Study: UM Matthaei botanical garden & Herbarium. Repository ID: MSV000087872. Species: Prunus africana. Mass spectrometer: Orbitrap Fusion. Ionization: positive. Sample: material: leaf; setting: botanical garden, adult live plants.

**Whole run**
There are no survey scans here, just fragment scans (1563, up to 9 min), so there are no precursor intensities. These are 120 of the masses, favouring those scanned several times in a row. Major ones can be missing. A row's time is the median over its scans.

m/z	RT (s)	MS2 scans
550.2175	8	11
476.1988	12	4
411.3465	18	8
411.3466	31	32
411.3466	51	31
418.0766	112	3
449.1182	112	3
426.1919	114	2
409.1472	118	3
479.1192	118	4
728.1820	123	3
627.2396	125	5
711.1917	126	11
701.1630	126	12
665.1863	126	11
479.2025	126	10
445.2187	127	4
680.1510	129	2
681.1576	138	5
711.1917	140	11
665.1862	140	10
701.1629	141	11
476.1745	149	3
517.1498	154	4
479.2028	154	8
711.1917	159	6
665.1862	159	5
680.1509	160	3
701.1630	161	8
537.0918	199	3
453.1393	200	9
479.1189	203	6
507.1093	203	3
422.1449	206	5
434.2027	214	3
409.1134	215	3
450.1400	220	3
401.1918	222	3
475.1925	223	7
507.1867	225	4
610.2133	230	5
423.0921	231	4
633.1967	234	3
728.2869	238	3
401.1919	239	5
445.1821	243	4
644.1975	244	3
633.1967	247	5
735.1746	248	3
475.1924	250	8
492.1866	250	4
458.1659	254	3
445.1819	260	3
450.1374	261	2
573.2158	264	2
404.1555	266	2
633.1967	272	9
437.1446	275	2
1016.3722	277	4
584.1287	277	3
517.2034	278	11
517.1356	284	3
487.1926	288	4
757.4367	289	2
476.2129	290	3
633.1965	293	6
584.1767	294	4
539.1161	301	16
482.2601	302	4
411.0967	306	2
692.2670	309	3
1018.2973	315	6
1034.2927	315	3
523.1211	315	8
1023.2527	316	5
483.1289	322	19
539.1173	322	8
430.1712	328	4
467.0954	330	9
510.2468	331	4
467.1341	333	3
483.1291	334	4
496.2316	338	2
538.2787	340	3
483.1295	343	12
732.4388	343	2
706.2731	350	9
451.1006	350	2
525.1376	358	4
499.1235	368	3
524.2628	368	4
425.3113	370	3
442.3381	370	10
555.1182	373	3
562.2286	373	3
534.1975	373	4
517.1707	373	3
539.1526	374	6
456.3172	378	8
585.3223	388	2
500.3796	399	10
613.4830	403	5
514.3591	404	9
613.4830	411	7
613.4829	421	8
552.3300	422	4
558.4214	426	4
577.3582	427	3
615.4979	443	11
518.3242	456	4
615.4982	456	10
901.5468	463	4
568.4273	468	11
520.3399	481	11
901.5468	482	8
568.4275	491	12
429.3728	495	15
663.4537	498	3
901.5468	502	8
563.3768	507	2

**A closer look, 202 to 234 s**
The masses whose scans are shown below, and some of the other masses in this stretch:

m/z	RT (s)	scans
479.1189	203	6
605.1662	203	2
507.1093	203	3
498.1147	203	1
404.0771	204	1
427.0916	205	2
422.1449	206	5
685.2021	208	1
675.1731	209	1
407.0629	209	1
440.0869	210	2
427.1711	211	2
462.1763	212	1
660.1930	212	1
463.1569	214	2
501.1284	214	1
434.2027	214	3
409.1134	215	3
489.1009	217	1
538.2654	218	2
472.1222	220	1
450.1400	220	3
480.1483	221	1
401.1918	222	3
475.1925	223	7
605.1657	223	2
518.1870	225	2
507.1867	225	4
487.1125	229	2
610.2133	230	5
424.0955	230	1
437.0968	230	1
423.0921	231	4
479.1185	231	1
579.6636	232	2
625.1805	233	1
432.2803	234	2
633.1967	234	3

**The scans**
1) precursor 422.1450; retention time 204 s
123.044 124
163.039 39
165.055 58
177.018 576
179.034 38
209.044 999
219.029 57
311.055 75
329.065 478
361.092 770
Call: Best ion formula, uncertain: C20H24NO9+.
Peak assignments: m/z 123.044 C7H7O2+; m/z 165.055 C9H9O3+; m/z 177.018 C9H5O4+; m/z 209.044 C10H9O5+; m/z 219.029 C11H7O5+; m/z 311.055 C17H11O6+; m/z 361.092 C18H17O8+ (loss of C2H7NO)

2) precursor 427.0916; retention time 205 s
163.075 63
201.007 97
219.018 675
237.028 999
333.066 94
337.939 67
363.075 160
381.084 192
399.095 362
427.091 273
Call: Likely metal adduct ion.

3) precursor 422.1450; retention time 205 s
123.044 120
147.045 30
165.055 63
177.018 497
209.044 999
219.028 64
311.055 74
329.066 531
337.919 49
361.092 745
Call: Best ion formula, uncertain: C20H24NO9+.
Peak assignments: m/z 123.044 C7H7O2+; m/z 165.055 C9H9O3+; m/z 177.018 C9H5O4+; m/z 209.044 C10H9O5+; m/z 219.028 C11H7O5+; m/z 311.055 C17H11O6+; m/z 329.066 C17H13O7+; m/z 361.092 C18H17O8+ (loss of C2H7NO)

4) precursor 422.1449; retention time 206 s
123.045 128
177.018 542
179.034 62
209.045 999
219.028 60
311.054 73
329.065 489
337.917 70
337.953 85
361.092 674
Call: Best ion formula, uncertain: C20H24NO9+.
Peak assignments: m/z 123.045 C7H7O2+; m/z 177.018 C9H5O4+; m/z 179.034 C9H7O4+; m/z 209.045 C10H9O5+; m/z 361.092 C18H17O8+ (loss of C2H7NO)

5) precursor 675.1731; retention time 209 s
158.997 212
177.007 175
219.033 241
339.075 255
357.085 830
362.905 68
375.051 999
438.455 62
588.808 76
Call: Best ion formula, uncertain: C32H33O16+. What was isolated is the M+2 isotope of that ion.

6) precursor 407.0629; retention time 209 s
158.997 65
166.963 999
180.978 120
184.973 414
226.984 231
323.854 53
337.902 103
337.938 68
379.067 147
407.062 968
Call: Likely inorganic or metal-containing ion.

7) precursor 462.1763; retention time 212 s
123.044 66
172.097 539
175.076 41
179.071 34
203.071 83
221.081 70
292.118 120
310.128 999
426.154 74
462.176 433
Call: Composition C23H28NO9+; not identified further. A better scan would help confirm this.
Peak assignments: m/z 123.044 C7H7O2+; m/z 172.097 C8H14NO3+; m/z 175.076 C11H11O2+; m/z 203.071 C12H11O3+; m/z 221.081 C12H13O4+; m/z 292.118 C15H18NO5+; m/z 310.128 C15H20NO6+; m/z 462.176 C23H28NO9+ precursor

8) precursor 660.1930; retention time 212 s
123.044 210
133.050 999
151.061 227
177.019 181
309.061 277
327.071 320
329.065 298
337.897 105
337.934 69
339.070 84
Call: By mass alone: 151.061 C5H11O5+, 133.050 C5H9O4+, 123.044 C7H7O2+.

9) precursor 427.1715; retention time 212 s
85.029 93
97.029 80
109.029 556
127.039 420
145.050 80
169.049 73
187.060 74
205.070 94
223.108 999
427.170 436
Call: By mass alone: 145.050 C6H9O4+, 127.039 C6H7O3+, 109.029 C6H5O2+, 97.029 C5H5O2+, 85.029 C4H5O2+. Ranked ion formulas (unconfirmed): C19H27N2O9+, score 0.49.

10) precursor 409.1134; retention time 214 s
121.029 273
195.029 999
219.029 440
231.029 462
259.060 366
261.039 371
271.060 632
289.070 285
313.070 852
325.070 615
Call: Putatively 1,5-anhydro-1-[2,4,6-trihydroxy-3-(4-hydroxybenzoyl)phenyl]-d-glucitol (C19H20O10, [M+H]+): O=C(c1ccc(O)cc1)c1c(O)cc(O)c(C2OC(CO)C(O)C(O)C2O)c1O. Compound class: Organooxygen compounds.
Peak assignments: m/z 121.029 C7H5O2+ (piece *C(=O)c1ccc(O)cc1); m/z 195.029 C9H7O5+; m/z 219.029 C11H7O5+; m/z 231.029 C12H7O5+; m/z 259.060 C14H11O5+; m/z 261.039 C13H9O6+; m/z 271.060 C15H11O5+; m/z 289.070 C15H13O6+

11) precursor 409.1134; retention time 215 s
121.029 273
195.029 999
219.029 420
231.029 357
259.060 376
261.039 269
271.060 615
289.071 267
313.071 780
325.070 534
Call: [M+H]+, C19H20O10, O=C(c1ccc(O)cc1)c1c(O)cc(O)c(C2OC(CO)C(O)C(O)C2O)c1O, 1,5-anhydro-1-[2,4,6-trihydroxy-3-(4-hydroxybenzoyl)phenyl]-d-glucitol [level 2].
Peak assignments: m/z 121.029 C7H5O2+ (piece *C(=O)c1ccc(O)cc1); m/z 195.029 C9H7O5+; m/z 219.029 C11H7O5+; m/z 231.029 C12H7O5+; m/z 259.060 C14H11O5+; m/z 261.039 C13H9O6+; m/z 271.060 C15H11O5+; m/z 289.071 C15H13O6+; m/z 313.071 C17H13O6+

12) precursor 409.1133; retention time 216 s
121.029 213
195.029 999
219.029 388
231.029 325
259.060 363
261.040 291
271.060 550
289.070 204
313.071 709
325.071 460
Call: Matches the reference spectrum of 1,5-anhydro-1-[2,4,6-trihydroxy-3-(4-hydroxybenzoyl)phenyl]-d-glucitol. Formula C19H20O10, ion [M+H]+, structure O=C(c1ccc(O)cc1)c1c(O)cc(O)c(C2OC(CO)C(O)C(O)C2O)c1O.
Peak assignments: m/z 121.029 C7H5O2+ (piece *C(=O)c1ccc(O)cc1); m/z 195.029 C9H7O5+; m/z 219.029 C11H7O5+; m/z 231.029 C12H7O5+; m/z 259.060 C14H11O5+; m/z 261.040 C13H9O6+; m/z 271.060 C15H11O5+; m/z 313.071 C17H13O6+; m/z 325.071 C18H13O6+

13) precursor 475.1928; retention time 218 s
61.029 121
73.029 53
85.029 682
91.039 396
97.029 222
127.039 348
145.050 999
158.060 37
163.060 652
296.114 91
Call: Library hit: amygdalin; C20H27NO11; [M+NH4]+; N#CC(OC1OC(COC2OC(CO)C(O)C(O)C2O)C(O)C(O)C1O)c1ccccc1. Regioisomers cannot be ruled out by MS2. (Organic oxygen compounds > Organooxygen compounds).
Peak assignments: m/z 61.029 C2H5O2+; m/z 73.029 C3H5O2+; m/z 85.029 C4H5O2+; m/z 91.039 C3H7O3+; m/z 97.029 C5H5O2+; m/z 127.039 C6H7O3+; m/z 145.050 C6H9O4+; m/z 158.060 C10H8NO+; m/z 163.060 C6H11O5+; m/z 296.114 C14H18NO6+

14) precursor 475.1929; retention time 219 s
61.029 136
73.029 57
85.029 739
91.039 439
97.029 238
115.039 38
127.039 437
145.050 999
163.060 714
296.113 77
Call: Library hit: amygdalin; C20H27NO11; [M+NH4]+; N#CC(OC1OC(COC2OC(CO)C(O)C(O)C2O)C(O)C(O)C1O)c1ccccc1. Isomers are not excluded.
Peak assignments: m/z 61.029 C2H5O2+; m/z 73.029 C3H5O2+; m/z 85.029 C4H5O2+; m/z 91.039 C3H7O3+; m/z 97.029 C5H5O2+; m/z 115.039 C5H7O3+; m/z 127.039 C6H7O3+; m/z 145.050 C6H9O4+; m/z 163.060 C6H11O5+; m/z 296.113 C14H18NO6+

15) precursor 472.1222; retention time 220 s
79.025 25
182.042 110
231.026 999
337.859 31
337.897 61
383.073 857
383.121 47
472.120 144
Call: Best ion formula, uncertain: C21H23NNaO10+. Another ion of the same compound would help confirm this.
Peak assignments: m/z 182.042 C6H9NNaO4+; m/z 231.026 C10H8NaO5+; m/z 383.073 C18H16NaO8+ (loss of C3H7NO2); m/z 472.120 C21H23NNaO10+ precursor

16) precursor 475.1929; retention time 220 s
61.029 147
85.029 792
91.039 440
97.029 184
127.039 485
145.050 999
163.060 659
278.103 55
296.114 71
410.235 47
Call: [M+NH4]+, C20H27NO11, N#CC(OC1OC(COC2OC(CO)C(O)C(O)C2O)C(O)C(O)C1O)c1ccccc1, amygdalin [level 2] Regioisomers cannot be ruled out by MS2.
Peak assignments: m/z 61.029 C2H5O2+; m/z 85.029 C4H5O2+; m/z 91.039 C3H7O3+; m/z 97.029 C5H5O2+; m/z 127.039 C6H7O3+; m/z 145.050 C6H9O4+; m/z 163.060 C6H11O5+; m/z 278.103 C14H16NO5+; m/z 296.114 C14H18NO6+

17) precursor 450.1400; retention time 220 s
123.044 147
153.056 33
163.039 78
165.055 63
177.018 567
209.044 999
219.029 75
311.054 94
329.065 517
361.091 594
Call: Best ion formula, uncertain: C21H24NO10+.
Peak assignments: m/z 123.044 C7H7O2+; m/z 163.039 C9H7O3+; m/z 165.055 C9H9O3+; m/z 177.018 C9H5O4+; m/z 209.044 C10H9O5+; m/z 219.029 C11H7O5+; m/z 329.065 C17H13O7+; m/z 361.091 C18H17O8+ (loss of C3H7NO2)

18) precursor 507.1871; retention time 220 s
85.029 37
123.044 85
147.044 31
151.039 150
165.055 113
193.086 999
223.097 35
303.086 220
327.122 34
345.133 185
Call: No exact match. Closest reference: Catechin 3-O-glucose, OCC1OC(OC2Cc3c(O)cc(O)cc3OC2c2ccc(O)c(O)c2)C(O)C(O)C1O ([M+H]+ 453.1391), shifted by +54.0470 (+C4H6). So [M+H]+ of C25H30O11. The formula is firmer than the structure.
Peak assignments: m/z 85.029 C4H5O2+; m/z 123.044 C7H7O2+; m/z 147.044 C9H7O2+; m/z 151.039 C8H7O3+; m/z 165.055 C9H9O3+; m/z 193.086 C11H13O3+; m/z 223.097 C12H15O4+; m/z 327.122 C19H19O5+

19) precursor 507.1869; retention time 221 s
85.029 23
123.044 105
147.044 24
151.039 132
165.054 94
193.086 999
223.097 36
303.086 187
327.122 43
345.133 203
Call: Level 3: related to the [M+H]+ ion of Catechin 3-O-glucose, OCC1OC(OC2Cc3c(O)cc(O)cc3OC2c2ccc(O)c(O)c2)C(O)C(O)C1O, with +C4H6 (+54.0470 Da). Likely C25H30O11, observed as [M+H]+. The formula is firmer than the structure.
Peak assignments: m/z 85.029 C4H5O2+; m/z 123.044 C7H7O2+; m/z 147.044 C9H7O2+; m/z 151.039 C8H7O3+; m/z 165.054 C9H9O3+; m/z 193.086 C11H13O3+; m/z 223.097 C12H15O4+; m/z 345.133 C19H21O6+

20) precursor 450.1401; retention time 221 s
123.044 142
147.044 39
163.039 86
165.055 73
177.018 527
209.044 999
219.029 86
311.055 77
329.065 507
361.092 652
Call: Best ion formula, uncertain: C21H24NO10+.
Peak assignments: m/z 123.044 C7H7O2+; m/z 163.039 C9H7O3+; m/z 165.055 C9H9O3+; m/z 177.018 C9H5O4+; m/z 209.044 C10H9O5+; m/z 219.029 C11H7O5+; m/z 329.065 C17H13O7+; m/z 361.092 C18H17O8+ (loss of C3H7NO2)

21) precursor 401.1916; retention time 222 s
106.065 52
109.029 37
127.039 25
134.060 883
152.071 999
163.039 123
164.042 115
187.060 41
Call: Best ion formula, uncertain: C18H29N2O8+. Another ion of the same compound would help confirm this.
Peak assignments: m/z 106.065 C7H8N+; m/z 134.060 C8H8NO+; m/z 152.071 C8H10NO2+; m/z 163.039 C9H7O3+; m/z 187.060 C8H11O5+

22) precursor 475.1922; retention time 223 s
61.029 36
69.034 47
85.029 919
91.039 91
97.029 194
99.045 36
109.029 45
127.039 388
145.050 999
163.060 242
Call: amygdalin, C20H27NO11, [M+NH4]+, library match (level 2). SMILES N#CC(OC1OC(COC2OC(CO)C(O)C(O)C2O)C(O)C(O)C1O)c1ccccc1 No standard was run, so an isomer is possible.
Peak assignments: m/z 61.029 C2H5O2+; m/z 69.034 C4H5O+; m/z 85.029 C4H5O2+; m/z 91.039 C3H7O3+; m/z 97.029 C5H5O2+; m/z 99.045 C5H7O2+; m/z 109.029 C6H5O2+; m/z 127.039 C6H7O3+; m/z 145.050 C6H9O4+; m/z 163.060 C6H11O5+

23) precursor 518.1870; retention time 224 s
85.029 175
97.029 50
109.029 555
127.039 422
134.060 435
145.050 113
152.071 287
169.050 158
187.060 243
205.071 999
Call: Composition C22H32NO13+; not identified further.
Peak assignments: m/z 85.029 C4H5O2+; m/z 97.029 C5H5O2+; m/z 109.029 C6H5O2+; m/z 127.039 C6H7O3+; m/z 134.060 C8H8NO+; m/z 145.050 C6H9O4+; m/z 152.071 C8H10NO2+; m/z 169.050 C8H9O4+; m/z 187.060 C8H11O5+; m/z 205.071 C8H13O6+

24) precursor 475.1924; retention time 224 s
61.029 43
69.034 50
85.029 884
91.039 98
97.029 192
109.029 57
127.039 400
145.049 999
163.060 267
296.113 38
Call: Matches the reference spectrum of amygdalin. Formula C20H27NO11, ion [M+NH4]+, structure N#CC(OC1OC(COC2OC(CO)C(O)C(O)C2O)C(O)C(O)C1O)c1ccccc1. Regioisomers cannot be ruled out by MS2. (Organic oxygen compounds / Organooxygen compounds).
Peak assignments: m/z 61.029 C2H5O2+; m/z 69.034 C4H5O+; m/z 85.029 C4H5O2+; m/z 91.039 C3H7O3+; m/z 97.029 C5H5O2+; m/z 109.029 C6H5O2+; m/z 127.039 C6H7O3+; m/z 145.049 C6H9O4+; m/z 163.060 C6H11O5+; m/z 296.113 C14H18NO6+

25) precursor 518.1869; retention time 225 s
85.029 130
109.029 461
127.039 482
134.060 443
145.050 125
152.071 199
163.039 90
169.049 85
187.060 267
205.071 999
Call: Composition C22H32NO13+; not identified further.
Peak assignments: m/z 85.029 C4H5O2+; m/z 109.029 C6H5O2+; m/z 127.039 C6H7O3+; m/z 134.060 C8H8NO+; m/z 145.050 C6H9O4+; m/z 152.071 C8H10NO2+; m/z 163.039 C9H7O3+; m/z 169.049 C8H9O4+; m/z 187.060 C8H11O5+; m/z 205.071 C8H13O6+

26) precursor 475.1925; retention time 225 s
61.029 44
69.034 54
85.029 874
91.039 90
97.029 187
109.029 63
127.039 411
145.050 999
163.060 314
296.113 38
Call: [M+NH4]+ of amygdalin (C20H27NO11); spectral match. N#CC(OC1OC(COC2OC(CO)C(O)C(O)C2O)C(O)C(O)C1O)c1ccccc1 Isomers are not excluded. (Organic oxygen compounds > Organooxygen compounds).
Peak assignments: m/z 61.029 C2H5O2+; m/z 69.034 C4H5O+; m/z 85.029 C4H5O2+; m/z 91.039 C3H7O3+; m/z 97.029 C5H5O2+; m/z 109.029 C6H5O2+; m/z 127.039 C6H7O3+; m/z 145.050 C6H9O4+; m/z 163.060 C6H11O5+; m/z 296.113 C14H18NO6+

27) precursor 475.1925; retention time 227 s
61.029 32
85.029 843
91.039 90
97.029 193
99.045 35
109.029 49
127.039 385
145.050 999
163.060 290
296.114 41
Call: Putatively amygdalin (C20H27NO11, [M+NH4]+): O1C(CO)C(O)C(O)C(O)C1OCC1OC(OC(C#N)c2ccccc2)C(O)C(O)C1O No standard was run, so an isomer is possible.
Peak assignments: m/z 61.029 C2H5O2+; m/z 85.029 C4H5O2+; m/z 91.039 C3H7O3+; m/z 97.029 C5H5O2+; m/z 99.045 C5H7O2+; m/z 109.029 C6H5O2+; m/z 127.039 C6H7O3+; m/z 145.050 C6H9O4+; m/z 163.060 C6H11O5+; m/z 296.114 C14H18NO6+

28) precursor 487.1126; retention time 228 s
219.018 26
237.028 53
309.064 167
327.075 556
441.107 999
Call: Likely metal adduct ion.

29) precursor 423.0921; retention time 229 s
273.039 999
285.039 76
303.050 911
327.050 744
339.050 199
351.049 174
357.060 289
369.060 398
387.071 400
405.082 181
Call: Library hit: Mangiferin; C19H18O11; [M+H]+; O=c1c2cc(O)c(O)cc2oc2cc(O)c(C3OC(CO)C(O)C(O)C3O)c(O)c12. Class: Organoheterocyclic compounds > Benzopyrans.
Peak assignments: m/z 273.039 C14H9O6+; m/z 285.039 C15H9O6+; m/z 303.050 C15H11O7+; m/z 327.050 C17H11O7+; m/z 339.050 C18H11O7+; m/z 357.060 C18H13O8+; m/z 369.060 C19H13O8+ (loss of 3 H2O); m/z 405.082 C19H17O10+ (loss of H2O)

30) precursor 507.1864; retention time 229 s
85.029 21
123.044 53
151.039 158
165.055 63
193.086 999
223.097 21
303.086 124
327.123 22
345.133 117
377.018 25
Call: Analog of Catechin 3-O-glucose (OCC1OC(OC2Cc3c(O)cc(O)cc3OC2c2ccc(O)c(O)c2)C(O)C(O)C1O); mass difference +54.0470, +C4H6. That gives C25H30O11 ([M+H]+). The formula is firmer than the structure.
Peak assignments: m/z 85.029 C4H5O2+; m/z 123.044 C7H7O2+; m/z 151.039 C8H7O3+; m/z 165.055 C9H9O3+; m/z 193.086 C11H13O3+; m/z 223.097 C12H15O4+; m/z 327.123 C19H19O5+; m/z 345.133 C19H21O6+

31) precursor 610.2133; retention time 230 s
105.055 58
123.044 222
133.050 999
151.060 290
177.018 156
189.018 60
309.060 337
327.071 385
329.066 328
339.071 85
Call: C28H36NO14+; most likely C28H32O14 as [M+NH4]+. No structure assigned.
Peak assignments: m/z 105.055 C4H9O3+; m/z 123.044 C7H7O2+; m/z 133.050 C5H9O4+; m/z 151.060 C5H11O5+; m/z 177.018 C9H5O4+; m/z 327.071 C14H15O9+; m/z 329.066 C17H13O7+; m/z 339.071 C15H15O9+

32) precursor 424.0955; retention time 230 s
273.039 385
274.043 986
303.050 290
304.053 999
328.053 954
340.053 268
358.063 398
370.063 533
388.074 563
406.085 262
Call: Composition C19H19O11+; not identified further. What was isolated is the M+1 isotope of that ion.

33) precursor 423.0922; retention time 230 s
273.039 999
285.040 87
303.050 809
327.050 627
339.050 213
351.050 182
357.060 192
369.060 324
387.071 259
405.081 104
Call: Neutral formula C19H18O11 ([M+H]+); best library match Mangiferin, SMILES O=c1c2cc(O)c(O)cc2oc2cc(O)c(C3OC(CO)C(O)C(O)C3O)c(O)c12. (Organoheterocyclic compounds > Benzopyrans).
Peak assignments: m/z 273.039 C14H9O6+; m/z 285.040 C15H9O6+; m/z 303.050 C15H11O7+; m/z 327.050 C17H11O7+; m/z 339.050 C18H11O7+; m/z 351.050 C19H11O7+; m/z 357.060 C18H13O8+; m/z 369.060 C19H13O8+ (loss of 3 H2O); m/z 387.071 C19H15O9+ (loss of 2 H2O); m/z 405.081 C19H17O10+ (loss of H2O)

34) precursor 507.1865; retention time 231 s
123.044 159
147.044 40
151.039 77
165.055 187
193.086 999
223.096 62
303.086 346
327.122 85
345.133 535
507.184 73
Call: Composition C25H31O11+; not identified further. Likely class: Flavonoids.
Peak assignments: m/z 123.044 C7H7O2+; m/z 151.039 C8H7O3+; m/z 165.055 C9H9O3+; m/z 193.086 C11H13O3+; m/z 223.096 C12H15O4+; m/z 303.086 C16H15O6+; m/z 345.133 C19H21O6+; m/z 507.184 C25H31O11+ precursor

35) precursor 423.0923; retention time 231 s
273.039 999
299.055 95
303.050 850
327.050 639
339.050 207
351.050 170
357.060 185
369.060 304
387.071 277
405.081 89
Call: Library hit: Mangiferin; C19H18O11; [M+H]+; O=c1c2cc(O)c(O)cc2oc2cc(O)c(C3OC(CO)C(O)C(O)C3O)c(O)c12.
Peak assignments: m/z 273.039 C14H9O6+; m/z 299.055 C16H11O6+; m/z 303.050 C15H11O7+; m/z 339.050 C18H11O7+; m/z 351.050 C19H11O7+; m/z 387.071 C19H15O9+ (loss of 2 H2O)

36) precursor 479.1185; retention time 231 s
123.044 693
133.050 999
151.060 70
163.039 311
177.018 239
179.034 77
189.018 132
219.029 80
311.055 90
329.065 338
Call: Best ion formula, uncertain: C22H23O12+.
Peak assignments: m/z 123.044 C7H7O2+; m/z 133.050 C5H9O4+; m/z 151.060 C5H11O5+; m/z 163.039 C9H7O3+; m/z 177.018 C9H5O4+; m/z 179.034 C9H7O4+; m/z 219.029 C11H7O5+

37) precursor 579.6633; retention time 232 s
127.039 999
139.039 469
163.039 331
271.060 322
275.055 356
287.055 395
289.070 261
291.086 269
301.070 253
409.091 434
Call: By mass alone: 139.039 C7H7O3+, 127.039 C6H7O3+.

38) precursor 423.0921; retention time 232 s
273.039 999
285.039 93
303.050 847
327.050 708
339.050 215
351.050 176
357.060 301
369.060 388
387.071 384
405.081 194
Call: [M+H]+ of Mangiferin (C19H18O11); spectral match. O=c1c2cc(O)c(O)cc2oc2cc(O)c(C3OC(CO)C(O)C(O)C3O)c(O)c12.
Peak assignments: m/z 273.039 C14H9O6+; m/z 303.050 C15H11O7+; m/z 339.050 C18H11O7+; m/z 351.050 C19H11O7+; m/z 357.060 C18H13O8+

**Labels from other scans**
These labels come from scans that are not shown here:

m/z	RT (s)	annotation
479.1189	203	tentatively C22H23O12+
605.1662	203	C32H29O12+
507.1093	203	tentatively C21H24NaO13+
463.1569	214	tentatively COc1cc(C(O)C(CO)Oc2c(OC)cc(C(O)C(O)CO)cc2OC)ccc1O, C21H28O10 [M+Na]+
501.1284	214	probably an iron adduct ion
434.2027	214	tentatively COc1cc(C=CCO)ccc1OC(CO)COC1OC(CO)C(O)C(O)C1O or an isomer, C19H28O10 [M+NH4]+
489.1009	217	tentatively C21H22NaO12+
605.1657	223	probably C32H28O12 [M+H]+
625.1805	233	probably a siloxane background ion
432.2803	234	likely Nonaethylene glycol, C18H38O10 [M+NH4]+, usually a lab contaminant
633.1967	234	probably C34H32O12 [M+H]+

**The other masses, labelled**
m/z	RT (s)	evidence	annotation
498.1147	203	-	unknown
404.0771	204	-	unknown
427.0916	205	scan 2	probably a metal adduct ion
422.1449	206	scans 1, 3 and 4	tentatively C20H24NO9+
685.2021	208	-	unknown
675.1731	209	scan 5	perhaps an isotope peak of C32H33O16+
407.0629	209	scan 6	probably an inorganic or metal-containing ion
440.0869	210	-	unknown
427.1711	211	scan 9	unknown
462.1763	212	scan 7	probably C23H28NO9+
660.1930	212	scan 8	unknown
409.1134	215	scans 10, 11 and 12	putatively 1,5-anhydro-1-[2,4,6-trihydroxy-3-(4-hydroxybenzoyl)phenyl]-d-glucitol, C19H20O10 [M+H]+
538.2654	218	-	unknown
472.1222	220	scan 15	tentatively C21H23NNaO10+
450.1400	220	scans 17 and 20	tentatively C21H24NO10+
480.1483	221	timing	probably [M+Na]+ of the molecule that gives 475.1925 (putatively amygdalin or an isomer)
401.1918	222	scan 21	tentatively C18H29N2O8+
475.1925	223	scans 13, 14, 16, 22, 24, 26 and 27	putatively amygdalin or an isomer, C20H27NO11 [M+NH4]+
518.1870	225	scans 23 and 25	C22H32NO13+
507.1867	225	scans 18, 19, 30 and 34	probably C25H30O11 [M+H]+
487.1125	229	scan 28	probably a metal adduct ion
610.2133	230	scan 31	probably C28H32O14 [M+NH4]+
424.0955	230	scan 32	perhaps an isotope peak of C19H19O11+
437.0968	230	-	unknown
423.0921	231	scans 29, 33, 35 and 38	putatively Mangiferin, C19H18O11 [M+H]+
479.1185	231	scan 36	tentatively C22H23O12+
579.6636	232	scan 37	unknown

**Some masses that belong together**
- At 223 s, 2 masses probably come from one molecule, putatively amygdalin or an isomer (C20H27NO11): 475.1925 [M+NH4]+ and 480.1483 [M+Na]+.